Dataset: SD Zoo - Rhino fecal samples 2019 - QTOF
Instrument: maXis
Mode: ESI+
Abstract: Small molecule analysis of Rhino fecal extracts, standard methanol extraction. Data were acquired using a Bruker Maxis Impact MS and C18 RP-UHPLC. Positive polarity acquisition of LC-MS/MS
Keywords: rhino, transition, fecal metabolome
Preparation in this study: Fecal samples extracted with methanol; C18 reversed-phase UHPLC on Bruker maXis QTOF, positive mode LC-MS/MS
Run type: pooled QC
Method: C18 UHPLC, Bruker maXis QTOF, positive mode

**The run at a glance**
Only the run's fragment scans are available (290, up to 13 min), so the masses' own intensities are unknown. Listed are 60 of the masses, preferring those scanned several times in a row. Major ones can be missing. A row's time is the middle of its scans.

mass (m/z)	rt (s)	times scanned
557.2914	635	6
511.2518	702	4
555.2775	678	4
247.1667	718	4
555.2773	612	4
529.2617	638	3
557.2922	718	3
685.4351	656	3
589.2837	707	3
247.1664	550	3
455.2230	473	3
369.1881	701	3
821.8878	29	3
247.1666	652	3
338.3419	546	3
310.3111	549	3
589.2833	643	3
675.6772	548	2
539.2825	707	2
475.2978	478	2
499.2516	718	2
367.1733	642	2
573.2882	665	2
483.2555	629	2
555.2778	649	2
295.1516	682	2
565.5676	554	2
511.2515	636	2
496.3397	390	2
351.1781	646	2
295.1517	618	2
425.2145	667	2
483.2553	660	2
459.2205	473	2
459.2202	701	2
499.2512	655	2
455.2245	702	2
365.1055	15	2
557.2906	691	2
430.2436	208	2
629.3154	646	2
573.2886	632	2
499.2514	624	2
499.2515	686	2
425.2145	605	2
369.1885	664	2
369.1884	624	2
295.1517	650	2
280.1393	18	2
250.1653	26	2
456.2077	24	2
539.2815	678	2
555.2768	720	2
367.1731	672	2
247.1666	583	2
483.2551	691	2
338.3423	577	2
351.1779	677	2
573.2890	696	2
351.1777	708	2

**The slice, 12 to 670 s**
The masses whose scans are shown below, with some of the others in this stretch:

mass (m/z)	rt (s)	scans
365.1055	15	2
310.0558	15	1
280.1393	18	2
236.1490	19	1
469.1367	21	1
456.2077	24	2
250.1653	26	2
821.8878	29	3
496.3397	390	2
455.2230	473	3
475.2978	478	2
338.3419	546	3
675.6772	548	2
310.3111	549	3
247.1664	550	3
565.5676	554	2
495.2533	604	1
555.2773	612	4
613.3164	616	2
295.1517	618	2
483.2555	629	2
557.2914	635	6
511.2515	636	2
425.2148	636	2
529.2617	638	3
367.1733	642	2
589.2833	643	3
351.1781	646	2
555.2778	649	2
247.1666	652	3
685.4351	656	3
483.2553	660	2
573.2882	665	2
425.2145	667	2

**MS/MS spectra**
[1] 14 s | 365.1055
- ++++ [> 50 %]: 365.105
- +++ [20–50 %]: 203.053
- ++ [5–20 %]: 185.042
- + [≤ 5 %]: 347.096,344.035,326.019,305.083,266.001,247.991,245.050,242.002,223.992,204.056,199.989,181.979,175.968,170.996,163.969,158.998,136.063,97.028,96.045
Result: Likely formula C12H22O11 ([M+Na]+, ion C12H22NaO11+).
Peak assignments:
- 97.028 C5H5O2+
- 185.042 C6H10NaO5+
- 203.053 C6H12NaO6+
- 245.050 C6H13O10+
- 347.096 C12H20NaO10+ (loss of H2O)
- 365.105 C12H22NaO11+ (precursor)

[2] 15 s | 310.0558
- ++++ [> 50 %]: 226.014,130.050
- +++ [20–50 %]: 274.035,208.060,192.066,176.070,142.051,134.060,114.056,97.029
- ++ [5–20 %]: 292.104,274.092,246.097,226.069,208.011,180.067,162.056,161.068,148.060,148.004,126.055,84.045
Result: Precursor loses 2 H2O to 274.035. Formula candidates: C13H12NO8+, score 0.80. Under C13H12NO8+: assigned ions: 274.035 C13H8NO6+, 208.060 C10H10NO4+, 192.066 C10H10NO3+, 180.067 C9H10NO3+, 162.056 C9H8NO2+, 142.051 C6H8NO3+, 134.060 C8H8NO+, 130.050 C5H8NO3+, 126.055 C6H8NO2+, 114.056 C5H8NO2+, 97.029 C5H5O2+, 84.045 C4H6NO+. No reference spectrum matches.

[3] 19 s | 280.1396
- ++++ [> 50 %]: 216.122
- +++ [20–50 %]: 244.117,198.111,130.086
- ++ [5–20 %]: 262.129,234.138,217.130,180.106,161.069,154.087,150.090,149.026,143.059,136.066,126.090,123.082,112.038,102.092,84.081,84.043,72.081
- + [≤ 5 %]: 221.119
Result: Likely formula C11H21NO7 ([M+H]+, ion C11H22NO7+). Likely class: Carboxylic acids and derivatives.
Chance of each structure for C11H21NO7 [M+H]+:
- 0.22 CC(C)C(NCC(=O)C(O)C(O)C(O)CO)C(=O)O
- 0.20 N-(1-Deoxy-1-fructosyl)valine, CC(C)C(NCC1(O)OC(CO)C(O)C1O)C(=O)O
- 0.19 N-(1-deoxy-fructopyranos-1-yl)-valine betaine, CC(C)C(NCC1(O)OCC(O)C(O)C1O)C(=O)O
- 0.08 CC(C)C(NC(C=O)C(O)C(O)C(O)CO)C(=O)O
- 0.31 other
Peak assignments:
- 72.081 C4H10N+
- 84.081 C5H10N+
- 102.092 C5H12NO+
- 126.090 C7H12NO+
- 130.086 C6H12NO2+
- 154.087 C8H12NO2+
- 216.122 C10H18NO4+ (loss of CH2O2 + H2O)
- 244.117 C11H18NO5+ (loss of 2 H2O)
- 262.129 C11H20NO6+ (loss of H2O)

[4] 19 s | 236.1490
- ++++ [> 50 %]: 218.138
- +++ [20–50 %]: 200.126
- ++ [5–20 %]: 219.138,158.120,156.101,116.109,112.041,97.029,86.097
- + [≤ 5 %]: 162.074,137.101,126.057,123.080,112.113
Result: Likely formula C10H21NO5 ([M+H]+, ion C10H22NO5+). This scan alone may not settle the call.
Peak assignments:
- 86.097 C5H12N+
- 97.029 C5H5O2+
- 123.080 C8H11O+
- 156.101 C8H14NO2+
- 218.138 C10H20NO4+ (loss of H2O)

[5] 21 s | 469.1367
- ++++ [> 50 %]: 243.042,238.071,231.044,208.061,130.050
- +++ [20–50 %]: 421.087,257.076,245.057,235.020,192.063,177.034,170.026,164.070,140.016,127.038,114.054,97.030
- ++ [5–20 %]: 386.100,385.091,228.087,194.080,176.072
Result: Low-mass fragments fit 130.050 C5H8NO3+. Formula: undetermined. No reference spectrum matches.

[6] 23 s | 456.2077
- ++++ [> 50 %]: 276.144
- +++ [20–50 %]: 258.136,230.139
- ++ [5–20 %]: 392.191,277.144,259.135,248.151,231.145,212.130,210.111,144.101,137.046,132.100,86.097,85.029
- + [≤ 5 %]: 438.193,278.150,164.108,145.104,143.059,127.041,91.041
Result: Likely formula C18H33NO12 ([M+H]+, ion C18H34NO12+).
Chance of each structure for C18H33NO12 [M+H]+:
- 0.23 CC(C)CC(NCC1(O)OCC(O)C(OC2OC(CO)C(O)C(O)C2O)C1O)C(=O)O
- 0.13 CC(C)CC(NCC1(O)OC(CO)C(OC2OC(CO)C(O)C(O)C2O)C1O)C(=O)O
- 0.64 other
Peak assignments:
- 85.029 C4H5O2+
- 86.097 C5H12N+
- 230.139 C11H20NO4+
- 276.144 C12H22NO6+
- 277.144 C16H21O4+
- 392.191 C17H30NO9+ (loss of CH2O2 + H2O)

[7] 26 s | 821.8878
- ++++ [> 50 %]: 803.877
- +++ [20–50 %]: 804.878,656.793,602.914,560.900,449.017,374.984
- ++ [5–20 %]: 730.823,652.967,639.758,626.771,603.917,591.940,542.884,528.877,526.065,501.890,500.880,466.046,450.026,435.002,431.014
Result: Level 3: C19H26I3N3O9 | [M+H]+ | Iohexol or isomer | C(O)C(O)CNC(=O)c1c(I)c(C(=O)NCC(O)CO)c(I)c(N(CC(O)CO)C(C)=O)c1I. Belongs to Benzenoids > Benzene and substituted derivatives.

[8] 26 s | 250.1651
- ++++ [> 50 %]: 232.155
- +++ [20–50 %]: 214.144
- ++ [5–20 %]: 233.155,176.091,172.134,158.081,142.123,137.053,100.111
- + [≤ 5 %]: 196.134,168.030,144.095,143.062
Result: Likely formula C11H23NO5 ([M+H]+, ion C11H24NO5+). Likely class: Organooxygen compounds.
Chance of each structure for C11H23NO5 [M+H]+:
- 0.09 3,4,5,6-tetrahydroxy-2-(pentylamino)hexanal, CCCCCNC(C=O)C(O)C(O)C(O)CO
- 0.04 CC(C)CCNCC1OC(O)(CO)C(O)C1O
- 0.03 CC(C)CCNC(C=O)C(O)C(O)C(O)CO (in silico)
- 0.84 other
Peak assignments:
- 142.123 C8H16NO+
- 172.134 C9H18NO2+ (loss of C2H6O3)
- 176.091 C7H14NO4+ (loss of C4H10O)
- 196.134 C11H18NO2+ (loss of 3 H2O)
- 214.144 C11H20NO3+ (loss of 2 H2O)
- 232.155 C11H22NO4+ (loss of H2O)

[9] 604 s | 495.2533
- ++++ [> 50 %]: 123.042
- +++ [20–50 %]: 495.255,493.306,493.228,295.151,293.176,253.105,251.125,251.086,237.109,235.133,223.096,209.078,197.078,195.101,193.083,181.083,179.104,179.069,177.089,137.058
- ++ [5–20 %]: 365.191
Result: Formula: undetermined. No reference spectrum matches.

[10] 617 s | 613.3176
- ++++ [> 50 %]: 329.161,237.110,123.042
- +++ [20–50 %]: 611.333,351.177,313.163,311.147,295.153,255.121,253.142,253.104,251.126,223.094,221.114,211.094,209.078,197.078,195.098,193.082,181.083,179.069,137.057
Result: Precursor ion composition C23H49F3N4O9P+; no structure assigned.
Peak assignments:
- 251.126 C12H18F3O2+

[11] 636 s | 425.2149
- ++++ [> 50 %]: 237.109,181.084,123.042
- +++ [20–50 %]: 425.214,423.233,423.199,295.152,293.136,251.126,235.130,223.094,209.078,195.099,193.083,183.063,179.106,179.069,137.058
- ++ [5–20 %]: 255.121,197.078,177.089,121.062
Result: Likely formula C20H34O8 ([M+Na]+, ion C20H34NaO8+).
Peak assignments:
- 251.126 C12H20NaO4+
- 293.136 C14H22NaO5+
- 425.214 C20H34NaO8+ (precursor)

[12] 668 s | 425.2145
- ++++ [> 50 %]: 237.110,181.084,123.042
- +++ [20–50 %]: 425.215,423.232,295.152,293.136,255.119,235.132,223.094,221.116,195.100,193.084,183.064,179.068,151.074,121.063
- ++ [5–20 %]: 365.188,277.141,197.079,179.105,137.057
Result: Likely formula C20H34O8 ([M+Na]+, ion C20H34NaO8+).
Peak assignments:
- 179.105 C9H16NaO2+
- 277.141 C14H22NaO4+
- 293.136 C14H22NaO5+
- 425.215 C20H34NaO8+ (precursor)

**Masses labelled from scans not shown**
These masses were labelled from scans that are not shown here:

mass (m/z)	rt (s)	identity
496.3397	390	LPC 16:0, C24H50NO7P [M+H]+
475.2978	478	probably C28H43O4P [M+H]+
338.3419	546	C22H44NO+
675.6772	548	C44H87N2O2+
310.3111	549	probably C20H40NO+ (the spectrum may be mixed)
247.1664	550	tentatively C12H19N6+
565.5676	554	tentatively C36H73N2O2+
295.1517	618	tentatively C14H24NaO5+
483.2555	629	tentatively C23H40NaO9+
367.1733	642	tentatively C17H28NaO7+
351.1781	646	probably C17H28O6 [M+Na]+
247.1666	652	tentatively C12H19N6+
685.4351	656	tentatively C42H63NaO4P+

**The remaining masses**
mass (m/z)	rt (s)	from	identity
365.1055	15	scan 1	probably C12H22O11 [M+Na]+
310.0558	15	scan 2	unlabelled
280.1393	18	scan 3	probably C11H21NO7 [M+H]+
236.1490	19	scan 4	probably C10H21NO5 [M+H]+
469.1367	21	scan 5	unlabelled
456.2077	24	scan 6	probably C18H33NO12 [M+H]+
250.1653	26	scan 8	probably C11H23NO5 [M+H]+
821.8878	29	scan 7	tentatively Iohexol or an isomer, C19H26I3N3O9 [M+H]+
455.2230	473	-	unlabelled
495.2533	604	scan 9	unlabelled
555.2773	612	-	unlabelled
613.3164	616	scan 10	C23H49F3N4O9P+
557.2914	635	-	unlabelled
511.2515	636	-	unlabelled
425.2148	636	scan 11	probably C20H34O8 [M+Na]+
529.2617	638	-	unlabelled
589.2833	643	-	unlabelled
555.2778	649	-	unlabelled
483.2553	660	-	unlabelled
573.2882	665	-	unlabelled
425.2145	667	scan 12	probably C20H34O8 [M+Na]+